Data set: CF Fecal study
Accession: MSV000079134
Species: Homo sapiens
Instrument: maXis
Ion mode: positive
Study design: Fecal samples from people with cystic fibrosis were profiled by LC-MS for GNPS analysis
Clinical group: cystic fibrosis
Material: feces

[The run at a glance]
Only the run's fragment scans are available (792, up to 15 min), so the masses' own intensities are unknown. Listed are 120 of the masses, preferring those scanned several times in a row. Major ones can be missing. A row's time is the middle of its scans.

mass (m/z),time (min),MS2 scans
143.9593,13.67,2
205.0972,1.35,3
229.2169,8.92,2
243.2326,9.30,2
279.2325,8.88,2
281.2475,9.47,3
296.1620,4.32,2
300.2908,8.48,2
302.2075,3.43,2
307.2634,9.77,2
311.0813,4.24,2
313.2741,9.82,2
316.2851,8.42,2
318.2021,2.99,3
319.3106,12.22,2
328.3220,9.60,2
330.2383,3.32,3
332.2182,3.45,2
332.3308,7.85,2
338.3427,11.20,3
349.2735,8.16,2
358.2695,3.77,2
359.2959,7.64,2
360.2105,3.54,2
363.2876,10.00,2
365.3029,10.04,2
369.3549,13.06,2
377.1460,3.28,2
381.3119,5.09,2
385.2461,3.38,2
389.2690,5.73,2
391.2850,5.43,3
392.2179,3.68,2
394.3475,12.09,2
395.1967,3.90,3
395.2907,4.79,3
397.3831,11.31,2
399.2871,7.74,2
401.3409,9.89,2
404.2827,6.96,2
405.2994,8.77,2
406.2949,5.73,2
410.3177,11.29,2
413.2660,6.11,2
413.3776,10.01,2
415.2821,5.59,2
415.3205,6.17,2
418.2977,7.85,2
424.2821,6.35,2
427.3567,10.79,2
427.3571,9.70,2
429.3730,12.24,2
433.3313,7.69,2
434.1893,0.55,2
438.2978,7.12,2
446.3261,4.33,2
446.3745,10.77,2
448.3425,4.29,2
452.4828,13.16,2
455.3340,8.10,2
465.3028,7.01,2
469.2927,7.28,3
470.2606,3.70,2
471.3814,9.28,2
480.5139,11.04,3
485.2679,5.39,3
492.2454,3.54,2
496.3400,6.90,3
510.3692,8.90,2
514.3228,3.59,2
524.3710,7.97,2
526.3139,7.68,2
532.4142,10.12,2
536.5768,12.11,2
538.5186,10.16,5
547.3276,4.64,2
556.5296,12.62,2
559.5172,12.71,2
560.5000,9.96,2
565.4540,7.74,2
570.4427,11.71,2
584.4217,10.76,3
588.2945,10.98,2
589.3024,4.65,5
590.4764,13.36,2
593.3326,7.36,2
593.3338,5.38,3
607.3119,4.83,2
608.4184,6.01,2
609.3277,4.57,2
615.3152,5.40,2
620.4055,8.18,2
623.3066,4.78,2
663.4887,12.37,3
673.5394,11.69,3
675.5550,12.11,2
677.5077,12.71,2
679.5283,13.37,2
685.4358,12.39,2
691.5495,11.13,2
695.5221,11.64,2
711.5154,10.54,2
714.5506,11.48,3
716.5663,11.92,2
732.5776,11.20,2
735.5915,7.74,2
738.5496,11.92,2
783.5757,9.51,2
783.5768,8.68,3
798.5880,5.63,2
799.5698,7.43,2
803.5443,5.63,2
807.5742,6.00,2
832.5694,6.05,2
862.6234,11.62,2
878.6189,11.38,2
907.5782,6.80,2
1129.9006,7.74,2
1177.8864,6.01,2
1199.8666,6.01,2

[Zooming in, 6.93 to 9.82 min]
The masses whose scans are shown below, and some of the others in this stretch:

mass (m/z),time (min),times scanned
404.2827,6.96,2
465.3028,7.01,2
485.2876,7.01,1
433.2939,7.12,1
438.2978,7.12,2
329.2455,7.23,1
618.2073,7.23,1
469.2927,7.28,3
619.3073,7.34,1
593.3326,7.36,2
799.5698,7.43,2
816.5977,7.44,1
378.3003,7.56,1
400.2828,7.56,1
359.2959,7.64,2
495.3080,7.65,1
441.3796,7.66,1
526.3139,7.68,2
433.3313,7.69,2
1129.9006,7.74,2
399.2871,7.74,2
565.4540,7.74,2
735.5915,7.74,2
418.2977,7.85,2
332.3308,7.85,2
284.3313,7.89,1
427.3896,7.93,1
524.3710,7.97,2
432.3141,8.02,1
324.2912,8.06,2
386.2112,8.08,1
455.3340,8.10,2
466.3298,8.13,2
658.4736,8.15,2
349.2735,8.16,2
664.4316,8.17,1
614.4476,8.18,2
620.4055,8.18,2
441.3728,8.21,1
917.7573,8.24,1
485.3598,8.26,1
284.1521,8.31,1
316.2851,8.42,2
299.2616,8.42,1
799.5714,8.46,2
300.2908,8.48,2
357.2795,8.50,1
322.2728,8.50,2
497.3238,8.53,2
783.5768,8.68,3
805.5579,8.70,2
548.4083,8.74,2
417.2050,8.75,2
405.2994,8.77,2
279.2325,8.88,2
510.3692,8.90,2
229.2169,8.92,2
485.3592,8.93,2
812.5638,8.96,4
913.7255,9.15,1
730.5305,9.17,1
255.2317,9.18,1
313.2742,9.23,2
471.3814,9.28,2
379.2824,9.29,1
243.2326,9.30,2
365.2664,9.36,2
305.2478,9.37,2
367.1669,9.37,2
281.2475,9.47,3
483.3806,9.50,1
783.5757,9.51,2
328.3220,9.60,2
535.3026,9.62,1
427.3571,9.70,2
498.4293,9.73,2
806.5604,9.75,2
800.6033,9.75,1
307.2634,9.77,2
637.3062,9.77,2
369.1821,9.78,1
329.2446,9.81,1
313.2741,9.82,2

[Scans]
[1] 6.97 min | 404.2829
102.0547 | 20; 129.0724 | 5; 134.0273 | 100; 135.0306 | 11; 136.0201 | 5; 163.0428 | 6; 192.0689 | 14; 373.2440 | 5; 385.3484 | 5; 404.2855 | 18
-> Formula candidates: C21H42NO4S+ 0.72. Top candidate: [M+H]+ of C21H41NO4S. Assuming C21H42NO4S+: peaks explained: 192.0689 C7H14NO3S+, 163.0428 C6H11O3S+, 134.0273 C4H8NO2S+, 129.0724 C7H13S+, 102.0547 C4H8NO2+.

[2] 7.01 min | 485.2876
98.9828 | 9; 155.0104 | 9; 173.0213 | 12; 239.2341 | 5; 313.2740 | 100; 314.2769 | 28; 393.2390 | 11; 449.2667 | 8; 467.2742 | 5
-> Lipid LPG 16:0 (C22H45O9P, [M+H]+), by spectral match. Compound class: lysophosphatidylglycerol.
Fragment ions: 155.0104 = C3H8O5P+ | 173.0213 = C3H10O6P+ | 313.2740 = C19H37O3+ (C3H9O6P lost) | 449.2667 = C22H42O7P+ (2 H2O lost)

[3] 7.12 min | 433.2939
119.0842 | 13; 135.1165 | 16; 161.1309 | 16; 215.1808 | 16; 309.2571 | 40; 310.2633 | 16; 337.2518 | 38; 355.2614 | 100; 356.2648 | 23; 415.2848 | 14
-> Level 3: related to the [M+H]+ ion of 12-Ketolithocholic acid, CC(CCC(=O)O)C1CCC2C3CCC4CC(O)CCC4(C)C3CC(=O)C12C, with +C2H2O (+42.0106 Da). That gives C26H40O5 ([M+H]+). Treat the relationship as a lead only.
Fragment ions: 135.1165 = C10H15+ | 309.2571 = C23H33+ (C3H8O5 lost) | 337.2518 = C24H33O+ | 355.2614 = C24H35O2+ (C2H6O3 lost) | 415.2848 = C26H39O4+ (H2O lost)

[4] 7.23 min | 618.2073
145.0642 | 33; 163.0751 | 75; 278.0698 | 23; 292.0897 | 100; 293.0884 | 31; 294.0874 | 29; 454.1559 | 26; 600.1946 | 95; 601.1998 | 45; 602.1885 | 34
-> Losses from the precursor: H2O to 600.1946. Formula candidates: C28H38NNaO11P+ 0.44.

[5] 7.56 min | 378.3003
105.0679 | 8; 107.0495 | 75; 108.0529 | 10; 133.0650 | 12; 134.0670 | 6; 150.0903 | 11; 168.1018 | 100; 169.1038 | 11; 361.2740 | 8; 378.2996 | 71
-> Formula candidates: C23H40NO3+ 0.95. Top candidate: [M+H]+ of C23H39NO3. Assuming C23H40NO3+: peaks explained: 361.2740 C23H37O3+, 168.1018 C9H14NO2+, 150.0903 C9H12NO+, 133.0650 C9H9O+, 107.0495 C7H7O+.

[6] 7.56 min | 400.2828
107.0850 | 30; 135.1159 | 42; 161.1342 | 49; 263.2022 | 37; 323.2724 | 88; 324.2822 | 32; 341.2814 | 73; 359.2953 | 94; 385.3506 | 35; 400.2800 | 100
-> Small ions: 107.0850 C8H11+.

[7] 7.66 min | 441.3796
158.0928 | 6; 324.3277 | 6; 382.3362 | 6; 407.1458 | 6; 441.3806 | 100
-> Best ion formula, uncertain: C24H49N4O3+.

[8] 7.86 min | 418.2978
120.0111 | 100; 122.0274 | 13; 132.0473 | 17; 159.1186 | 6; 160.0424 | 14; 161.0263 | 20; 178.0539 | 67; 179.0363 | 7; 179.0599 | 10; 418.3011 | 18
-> Formula candidates: C22H44NO4S+ 0.25.

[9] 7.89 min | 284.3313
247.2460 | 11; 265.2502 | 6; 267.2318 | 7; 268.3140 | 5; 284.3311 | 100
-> Best ion formula, uncertain: C19H42N+.

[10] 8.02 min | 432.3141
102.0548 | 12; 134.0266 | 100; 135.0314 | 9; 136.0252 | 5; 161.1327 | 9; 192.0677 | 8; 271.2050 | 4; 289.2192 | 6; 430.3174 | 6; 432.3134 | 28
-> Formula candidates: C23H46NO4S+ 0.58. Top candidate: [M+H]+ of C23H45NO4S. Assuming C23H46NO4S+: fragment formulas: 289.2192 C16H33O2S+, 161.1327 C12H17+, 134.0266 C4H8NO2S+, 102.0548 C4H8NO2+.

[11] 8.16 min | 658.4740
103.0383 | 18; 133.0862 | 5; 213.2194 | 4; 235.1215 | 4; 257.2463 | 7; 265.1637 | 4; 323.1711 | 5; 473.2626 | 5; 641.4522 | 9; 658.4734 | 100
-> Composition C32H68NO12+; not identified further.

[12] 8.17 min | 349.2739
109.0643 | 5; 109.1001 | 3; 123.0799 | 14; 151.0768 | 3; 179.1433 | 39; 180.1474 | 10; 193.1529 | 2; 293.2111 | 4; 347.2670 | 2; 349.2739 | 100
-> Likely formula C22H36O3 ([M+H]+, ion C22H37O3+).
Fragment ions: 109.0643 = C7H9O+ | 109.1001 = C8H13+ | 123.0799 = C8H11O+ | 179.1433 = C12H19O+ (C10H18O2 lost) | 293.2111 = C18H29O3+ (C4H8 lost)
Ranked candidates for C22H36O3 [M+H]+: 0.50 12,15-Epoxy-13,14-dimethyleicosa-10,12,14-trienoic acid, CCCCCc1oc(C=CCCCCCCCCC(=O)O)c(C)c1C | 0.04 10-(4-octylfuran-3-yl)dec-8-enoic acid, CCCCCCCCc1cocc1CC=CCCCCCCC(=O)O | 0.46 something else

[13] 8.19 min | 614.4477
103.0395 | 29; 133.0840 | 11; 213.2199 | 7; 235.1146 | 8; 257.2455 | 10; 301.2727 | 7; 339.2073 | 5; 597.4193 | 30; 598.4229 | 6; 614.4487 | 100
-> Losses from the precursor: NH3 to 597.4193. Small ions: 103.0395 C4H7O3+.

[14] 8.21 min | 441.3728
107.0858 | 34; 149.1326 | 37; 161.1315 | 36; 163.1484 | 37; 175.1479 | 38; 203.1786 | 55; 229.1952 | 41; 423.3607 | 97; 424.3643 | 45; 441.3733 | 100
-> Composition C30H49O2+; not identified further. Class: Prenol lipids.
Fragment ions: 107.0858 = C8H11+ | 149.1326 = C11H17+ | 161.1315 = C12H17+ | 163.1484 = C12H19+ | 175.1479 = C13H19+ | 203.1786 = C15H23+ | 229.1952 = C17H25+ | 423.3607 = C30H47O+ (H2O lost) | 441.3733 = C30H49O2+ precursor

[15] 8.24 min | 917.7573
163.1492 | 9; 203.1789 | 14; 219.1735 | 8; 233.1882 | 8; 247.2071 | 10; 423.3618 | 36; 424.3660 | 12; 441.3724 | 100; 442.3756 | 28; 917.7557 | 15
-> Composition C60H101O6+; not identified further.
Fragment ions: 203.1789 = C15H23+ | 219.1735 = C15H23O+ | 423.3618 = C30H47O+ | 441.3724 = C30H49O2+ | 917.7557 = C60H101O6+ precursor

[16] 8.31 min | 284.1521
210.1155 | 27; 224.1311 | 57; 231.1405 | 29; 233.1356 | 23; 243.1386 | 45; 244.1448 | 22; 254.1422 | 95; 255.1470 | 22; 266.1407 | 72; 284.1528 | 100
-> Losses from the precursor: H2O to 266.1407, CH2O to 254.1422, C2H4O2 to 224.1311.

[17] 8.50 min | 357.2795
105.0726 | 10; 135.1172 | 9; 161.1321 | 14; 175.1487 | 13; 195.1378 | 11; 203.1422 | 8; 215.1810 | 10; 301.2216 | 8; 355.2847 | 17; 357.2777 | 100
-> Best ion formula, uncertain: C24H37O2+. May be an in-source fragment.

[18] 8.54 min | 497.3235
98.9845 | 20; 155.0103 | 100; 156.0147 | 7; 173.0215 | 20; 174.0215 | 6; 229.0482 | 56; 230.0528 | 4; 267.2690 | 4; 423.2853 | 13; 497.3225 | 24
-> Lipid LPG O-18:1 (C24H49O8P, [M+H]+); chains and positions are not fixed.
Fragment ions: 98.9845 = H4O4P+ | 155.0103 = C3H8O5P+ | 173.0215 = C3H10O6P+ | 267.2690 = C18H35O+ | 423.2853 = C21H44O6P+ (C3H6O2 lost) | 497.3225 = C24H50O8P+ precursor

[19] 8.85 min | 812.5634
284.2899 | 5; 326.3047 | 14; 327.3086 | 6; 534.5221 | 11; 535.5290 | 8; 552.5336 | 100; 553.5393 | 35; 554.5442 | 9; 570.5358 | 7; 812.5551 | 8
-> Likely formula C41H82NO12P ([M+H]+, ion C41H83NO12P+).
Fragment ions: 326.3047 = C20H40NO2+ | 534.5221 = C35H68NO2+ | 552.5336 = C35H70NO3+ | 812.5551 = C41H83NO12P+ precursor

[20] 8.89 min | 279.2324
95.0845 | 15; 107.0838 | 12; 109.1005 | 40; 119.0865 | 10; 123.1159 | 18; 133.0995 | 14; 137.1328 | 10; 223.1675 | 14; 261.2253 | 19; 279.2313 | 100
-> Composition C18H31O2+; not identified further. A better scan would help confirm this.

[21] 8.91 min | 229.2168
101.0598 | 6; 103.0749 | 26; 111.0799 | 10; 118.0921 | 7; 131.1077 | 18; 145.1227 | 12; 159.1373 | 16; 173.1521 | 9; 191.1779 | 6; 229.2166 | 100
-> Likely formula C14H28O2 ([M+H]+, ion C14H29O2+). Class: Fatty Acyls.
Fragment ions: 101.0598 = C5H9O2+ (C9H20 lost) | 103.0749 = C5H11O2+ (C9H18 lost) | 111.0799 = C7H11O+ | 145.1227 = C8H17O2+ (C6H12 lost) | 159.1373 = C9H19O2+ (C5H10 lost) | 229.2166 = C14H29O2+ precursor

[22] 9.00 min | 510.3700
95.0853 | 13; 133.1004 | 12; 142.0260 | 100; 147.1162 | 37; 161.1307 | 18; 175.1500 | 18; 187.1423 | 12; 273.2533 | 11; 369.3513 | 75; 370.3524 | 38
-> Likely CC(C)CCCC(C)C1CCC2C3CC=C4CC(OP(=O)(O)OCCN)CCC4(C)C3CCC12C or a close isomer (C29H52NO4P, [M+H]+). Class: Steroids and steroid derivatives.
Fragment ions: 95.0853 = C7H11+ | 133.1004 = C10H13+ | 142.0260 = C2H9NO4P+ | 147.1162 = C11H15+ | 369.3513 = C27H45+ (C2H8NO4P lost)
Ranked candidates for C29H52NO4P [M+H]+: 0.34 CC(C)CCCC(C)C1CCC2C3CC=C4CC(OP(=O)(O)OCCN)CCC4(C)C3CCC12C | 0.66 something else

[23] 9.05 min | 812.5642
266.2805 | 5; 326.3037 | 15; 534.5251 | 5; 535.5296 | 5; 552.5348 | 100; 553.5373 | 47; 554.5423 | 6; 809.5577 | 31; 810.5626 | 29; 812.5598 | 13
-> Likely formula C41H82NO12P ([M+H]+, ion C41H83NO12P+).
Fragment ions: 326.3037 = C20H40NO2+ | 534.5251 = C35H68NO2+ | 552.5348 = C35H70NO3+ | 812.5598 = C41H83NO12P+ precursor

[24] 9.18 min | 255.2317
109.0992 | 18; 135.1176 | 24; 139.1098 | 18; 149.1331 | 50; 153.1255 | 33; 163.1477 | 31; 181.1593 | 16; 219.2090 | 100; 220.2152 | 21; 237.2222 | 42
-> Composition C16H31O2+; not identified further.

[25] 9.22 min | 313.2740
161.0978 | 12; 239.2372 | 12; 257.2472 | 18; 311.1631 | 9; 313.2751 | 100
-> Composition C19H37O3+; not identified further.
Fragment ions: 239.2372 = C16H31O+ (C3H6O2 lost) | 257.2472 = C16H33O2+ (C3H4O lost) | 313.2751 = C19H37O3+ precursor

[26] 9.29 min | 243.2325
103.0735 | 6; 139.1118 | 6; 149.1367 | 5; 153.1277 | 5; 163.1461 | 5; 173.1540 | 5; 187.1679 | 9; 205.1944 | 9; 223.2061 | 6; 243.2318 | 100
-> Composition C15H31O2+; not identified further. A better scan would help confirm this.

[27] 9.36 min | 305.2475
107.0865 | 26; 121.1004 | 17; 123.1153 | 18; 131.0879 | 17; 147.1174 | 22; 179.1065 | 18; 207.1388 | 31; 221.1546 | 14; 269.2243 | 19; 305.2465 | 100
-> Composition C20H33O2+; not identified further.

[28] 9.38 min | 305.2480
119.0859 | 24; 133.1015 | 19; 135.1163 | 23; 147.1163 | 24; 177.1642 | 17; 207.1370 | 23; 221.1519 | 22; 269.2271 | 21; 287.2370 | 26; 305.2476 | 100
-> Composition C20H33O2+; not identified further.
Fragment ions: 119.0859 = C9H11+ (C11H22O2 lost) | 133.1015 = C10H13+ (C10H20O2 lost) | 135.1163 = C10H15+ (C10H18O2 lost) | 147.1163 = C11H15+ (C9H18O2 lost) | 177.1642 = C13H21+ (C7H12O2 lost) | 207.1370 = C13H19O2+ (C7H14 lost) | 269.2271 = C20H29+ (2 H2O lost) | 287.2370 = C20H31O+ (H2O lost) | 305.2476 = C20H33O2+ precursor

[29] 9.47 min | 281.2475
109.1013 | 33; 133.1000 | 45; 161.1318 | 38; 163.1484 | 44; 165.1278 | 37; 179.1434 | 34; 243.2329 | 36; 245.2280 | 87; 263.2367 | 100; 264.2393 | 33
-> Composition C18H33O2+; not identified further. A better scan would help confirm this.
Fragment ions: 109.1013 = C8H13+ (C10H20O2 lost) | 163.1484 = C12H19+ (C6H14O2 lost) | 165.1278 = C11H17O+ (C7H16O lost) | 179.1434 = C12H19O+ (C6H14O lost) | 263.2367 = C18H31O+ (H2O lost)

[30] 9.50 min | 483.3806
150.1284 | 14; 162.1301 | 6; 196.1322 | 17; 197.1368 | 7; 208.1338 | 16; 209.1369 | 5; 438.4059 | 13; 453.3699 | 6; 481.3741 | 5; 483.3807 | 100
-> Losses from the precursor: CH2O to 453.3699.

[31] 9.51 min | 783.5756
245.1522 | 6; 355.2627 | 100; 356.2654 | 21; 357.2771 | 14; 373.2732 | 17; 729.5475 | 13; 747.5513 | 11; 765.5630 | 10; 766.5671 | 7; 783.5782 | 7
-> Tentatively CC(CCC(=O)O)C1CCC2C3C(O)CC4CC(OC(=O)CCC(C)C5CCC6C7C(O)CC8CC(O)CCC8(C)C7CC(O)C56C)CCC4(C)C3CCC12C or a related isomer (C48H78O8, [M+H]+).
Fragment ions: 355.2627 = C24H35O2+ | 357.2771 = C24H37O2+ | 373.2732 = C24H37O3+ | 729.5475 = C48H73O5+ (3 H2O lost) | 765.5630 = C48H77O7+ (H2O lost) | 783.5782 = C48H79O8+ precursor
Ranked candidates for C48H78O8 [M+H]+: 0.24 CC(CCC(=O)O)C1CCC2C3C(O)CC4CC(OC(=O)CCC(C)C5CCC6C7C(O)CC8CC(O)CCC8(C)C7CC(O)C56C)CCC4(C)C3CCC12C | 0.12 CC(CCC(=O)OC1CCC2(C)C(C1)CC(O)C1C2CC(O)C2(C)C(C(C)CCC(=O)O)CCC12)C1CCC2C3CCC4CC(O)CCC4(C)C3CC(O)C12C | 0.07 CC(CCC(=O)OC1CCC2(C)C(C1)CC(O)C1C2CC(O)C2(C)C(C(C)CCC(=O)O)CCC12)C1CCC2C3C(O)CC4CC(O)CCC4(C)C3CCC12C | 0.57 something else

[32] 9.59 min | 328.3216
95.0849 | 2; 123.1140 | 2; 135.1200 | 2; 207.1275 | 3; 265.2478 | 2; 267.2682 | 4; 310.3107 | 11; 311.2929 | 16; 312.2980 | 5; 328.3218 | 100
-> Likely formula C20H41NO2 ([M+H]+, ion C20H42NO2+).
Fragment ions: 95.0849 = C7H11+ | 267.2682 = C18H35O+ (C2H7NO lost) | 310.3107 = C20H40NO+ (H2O lost) | 311.2929 = C20H39O2+ (NH3 lost) | 328.3218 = C20H42NO2+ precursor

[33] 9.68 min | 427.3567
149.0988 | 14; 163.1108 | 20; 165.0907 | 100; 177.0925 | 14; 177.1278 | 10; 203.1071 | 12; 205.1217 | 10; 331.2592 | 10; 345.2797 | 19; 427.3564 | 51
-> Likely formula C29H46O2 ([M+H]+, ion C29H47O2+). A better scan would help confirm this.
Fragment ions: 163.1108 = C11H15O+ | 165.0907 = C10H13O2+ | 177.1278 = C12H17O+ | 203.1071 = C13H15O2+ | 205.1217 = C13H17O2+ | 345.2797 = C23H37O2+ (C6H10 lost) | 427.3564 = C29H47O2+ precursor
Ranked candidates for C29H46O2 [M+H]+: 0.35 CC(C)=CCCC(C)=CCCC(C)CCCC1(C)CCc2c(C)c(O)c(C)c(C)c2O1 | 0.09 C=CC(C(C)CCC=C(C)CCCC(C)C)C1(C)CCc2c(C)c(O)c(C)c(C)c2O1 | 0.08 Cc1c(C)c2c(c(C)c1O)CCC(C)(CCCC(C)CC=CC(C)C=CCC(C)C)O2 | 0.03 CC(C)=CCCC(C)CCCC(C)=CCCC1(C)CCc2c(C)c(O)c(C)c(C)c2O1 (in silico) | 0.45 something else

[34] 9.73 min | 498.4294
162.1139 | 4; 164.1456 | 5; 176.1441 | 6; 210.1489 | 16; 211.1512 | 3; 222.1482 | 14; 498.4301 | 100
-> Best ion formula, uncertain: C33H56NO2+.
Fragment ions: 176.1441 = C12H18N+ | 210.1489 = C12H20NO2+ | 222.1482 = C13H20NO2+ | 498.4301 = C33H56NO2+ precursor

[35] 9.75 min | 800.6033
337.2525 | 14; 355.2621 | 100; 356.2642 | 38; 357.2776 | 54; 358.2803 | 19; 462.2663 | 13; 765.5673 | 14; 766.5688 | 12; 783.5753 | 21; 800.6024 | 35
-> Likely formula C48H78O8 ([M+NH4]+, ion C48H82NO8+).
Fragment ions: 337.2525 = C24H33O+ | 355.2621 = C24H35O2+ | 357.2776 = C24H37O2+ | 765.5673 = C48H77O7+ (H2O + NH3 lost) | 783.5753 = C48H79O8+ (NH3 lost) | 800.6024 = C48H82NO8+ precursor

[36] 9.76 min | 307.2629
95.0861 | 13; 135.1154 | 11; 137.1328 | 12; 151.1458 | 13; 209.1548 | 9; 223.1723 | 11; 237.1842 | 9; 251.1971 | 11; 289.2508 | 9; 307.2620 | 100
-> Composition C20H35O2+; not identified further.

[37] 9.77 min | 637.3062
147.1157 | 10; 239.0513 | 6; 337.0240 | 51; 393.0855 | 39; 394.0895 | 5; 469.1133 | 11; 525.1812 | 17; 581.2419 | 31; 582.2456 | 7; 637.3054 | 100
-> Likely formula C33H50O8P2 ([M+H]+, ion C33H51O8P2+). A better scan would help confirm this.
Fragment ions: 337.0240 = C11H15O8P2+ | 393.0855 = C15H23O8P2+ | 525.1812 = C25H35O8P2+ (C8H16 lost) | 581.2419 = C29H43O8P2+ (C4H8 lost) | 637.3054 = C33H51O8P2+ precursor
Ranked candidates for C33H50O8P2 [M+H]+: 0.35 CC(C)(C)c1ccc(OP2(=O)OCC3(CO2)COP(=O)(Oc2ccc(C(C)(C)C)cc2C(C)(C)C)OC3)c(C(C)(C)C)c1 | 0.65 something else

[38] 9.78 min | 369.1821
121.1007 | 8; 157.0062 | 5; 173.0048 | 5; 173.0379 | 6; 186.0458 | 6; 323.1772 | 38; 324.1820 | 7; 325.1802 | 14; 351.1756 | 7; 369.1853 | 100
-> Losses from the precursor: CH2O2 to 323.1772. Small ions: 121.1007 C9H13+.

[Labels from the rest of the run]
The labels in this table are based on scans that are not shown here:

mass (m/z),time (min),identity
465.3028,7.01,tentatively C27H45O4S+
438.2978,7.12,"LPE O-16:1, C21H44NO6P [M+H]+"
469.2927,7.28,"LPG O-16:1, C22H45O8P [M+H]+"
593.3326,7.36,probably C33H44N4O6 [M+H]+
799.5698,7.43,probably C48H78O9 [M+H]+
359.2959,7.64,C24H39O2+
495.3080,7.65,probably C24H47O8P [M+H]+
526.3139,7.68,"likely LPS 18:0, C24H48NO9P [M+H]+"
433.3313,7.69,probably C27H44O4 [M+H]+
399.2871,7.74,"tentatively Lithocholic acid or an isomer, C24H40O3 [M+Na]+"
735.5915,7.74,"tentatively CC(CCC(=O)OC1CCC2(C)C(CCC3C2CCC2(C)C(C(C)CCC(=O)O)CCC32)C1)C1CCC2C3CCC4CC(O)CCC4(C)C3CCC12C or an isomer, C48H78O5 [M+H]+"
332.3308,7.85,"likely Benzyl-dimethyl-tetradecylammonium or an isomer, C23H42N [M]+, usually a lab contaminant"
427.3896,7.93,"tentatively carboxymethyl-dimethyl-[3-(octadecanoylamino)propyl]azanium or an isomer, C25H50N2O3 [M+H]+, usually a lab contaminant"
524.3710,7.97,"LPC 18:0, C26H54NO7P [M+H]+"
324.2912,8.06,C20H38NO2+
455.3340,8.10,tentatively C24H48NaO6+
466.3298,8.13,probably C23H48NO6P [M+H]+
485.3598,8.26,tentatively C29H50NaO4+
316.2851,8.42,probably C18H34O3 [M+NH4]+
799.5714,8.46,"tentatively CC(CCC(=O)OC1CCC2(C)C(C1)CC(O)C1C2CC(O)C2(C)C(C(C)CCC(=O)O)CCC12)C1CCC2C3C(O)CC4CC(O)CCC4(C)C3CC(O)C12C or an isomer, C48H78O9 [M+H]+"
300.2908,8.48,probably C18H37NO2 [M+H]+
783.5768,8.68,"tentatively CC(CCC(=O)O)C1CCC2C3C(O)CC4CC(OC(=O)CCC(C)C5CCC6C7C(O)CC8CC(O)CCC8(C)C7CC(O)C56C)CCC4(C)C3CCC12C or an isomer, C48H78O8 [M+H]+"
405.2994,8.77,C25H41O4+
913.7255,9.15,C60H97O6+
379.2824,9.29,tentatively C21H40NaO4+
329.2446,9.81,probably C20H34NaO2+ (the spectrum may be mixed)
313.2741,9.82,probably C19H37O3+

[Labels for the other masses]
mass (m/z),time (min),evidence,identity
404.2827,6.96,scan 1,unlabelled
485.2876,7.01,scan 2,"putatively LPG 16:0, C22H45O9P [M+H]+"
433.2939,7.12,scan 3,probably C26H40O5 [M+H]+
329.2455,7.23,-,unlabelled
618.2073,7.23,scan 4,unlabelled
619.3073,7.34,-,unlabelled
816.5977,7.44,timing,probably [M+NH4]+ of the molecule that gives 799.5698 (C48H78O9)
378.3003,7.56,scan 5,unlabelled
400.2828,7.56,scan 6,unlabelled
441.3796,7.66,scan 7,tentatively C24H49N4O3+
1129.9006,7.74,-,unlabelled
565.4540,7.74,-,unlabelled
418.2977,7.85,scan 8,unlabelled
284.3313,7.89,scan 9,tentatively C19H42N+
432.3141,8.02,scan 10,unlabelled
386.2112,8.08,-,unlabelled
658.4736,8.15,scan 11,probably C32H68NO12+
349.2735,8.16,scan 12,probably C22H36O3 [M+H]+
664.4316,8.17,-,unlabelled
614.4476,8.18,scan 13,unlabelled
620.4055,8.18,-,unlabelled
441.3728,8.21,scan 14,C30H49O2+
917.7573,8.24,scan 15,C60H101O6+
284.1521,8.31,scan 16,unlabelled
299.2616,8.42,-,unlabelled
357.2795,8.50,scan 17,tentatively C24H37O2+
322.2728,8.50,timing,probably [M+Na]+ of the molecule that gives 300.2908 (C18H37NO2)
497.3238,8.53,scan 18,"LPG O-18:1, C24H49O8P [M+H]+"
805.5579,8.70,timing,probably [M+Na]+ of the molecule that gives 783.5768 (C48H78O8)
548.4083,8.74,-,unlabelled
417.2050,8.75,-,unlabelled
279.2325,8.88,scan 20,probably C18H31O2+
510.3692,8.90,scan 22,"likely CC(C)CCCC(C)C1CCC2C3CC=C4CC(OP(=O)(O)OCCN)CCC4(C)C3CCC12C or an isomer, C29H52NO4P [M+H]+"
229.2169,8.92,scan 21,probably C14H28O2 [M+H]+
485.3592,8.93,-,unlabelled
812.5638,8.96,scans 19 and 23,probably C41H82NO12P [M+H]+
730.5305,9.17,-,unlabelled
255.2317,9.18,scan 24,probably C16H31O2+
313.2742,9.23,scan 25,C19H37O3+
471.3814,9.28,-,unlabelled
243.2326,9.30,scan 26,probably C15H31O2+
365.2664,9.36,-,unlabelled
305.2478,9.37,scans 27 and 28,probably C20H33O2+
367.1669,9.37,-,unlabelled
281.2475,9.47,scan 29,probably C18H33O2+
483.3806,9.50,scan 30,unlabelled
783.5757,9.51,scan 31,"tentatively CC(CCC(=O)O)C1CCC2C3C(O)CC4CC(OC(=O)CCC(C)C5CCC6C7C(O)CC8CC(O)CCC8(C)C7CC(O)C56C)CCC4(C)C3CCC12C or an isomer, C48H78O8 [M+H]+"
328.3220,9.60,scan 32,probably C20H41NO2 [M+H]+
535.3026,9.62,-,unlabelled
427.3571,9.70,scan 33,probably C29H46O2 [M+H]+
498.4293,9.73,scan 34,tentatively C33H56NO2+
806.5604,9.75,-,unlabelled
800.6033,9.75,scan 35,probably C48H78O8 [M+NH4]+
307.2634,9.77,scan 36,probably C20H35O2+
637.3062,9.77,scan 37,probably C33H50O8P2 [M+H]+
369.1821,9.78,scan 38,unlabelled

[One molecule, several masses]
- At 7.43 min, 2 masses probably come from one molecule, C48H78O9: 799.5698 [M+H]+ and 816.5977 [M+NH4]+.
- At 8.48 min, 2 masses probably come from one molecule, C18H37NO2: 300.2908 [M+H]+ and 322.2728 [M+Na]+.
- At 8.68 min, 2 masses probably come from one molecule, tentatively CC(CCC(=O)O)C1CCC2C3C(O)CC4CC(OC(=O)CCC(C)C5CCC6C7C(O)CC8CC(O)CCC8(C)C7CC(O)C56C)CCC4(C)C3CCC12C or an isomer (C48H78O8): 783.5768 [M+H]+ and 805.5579 [M+Na]+.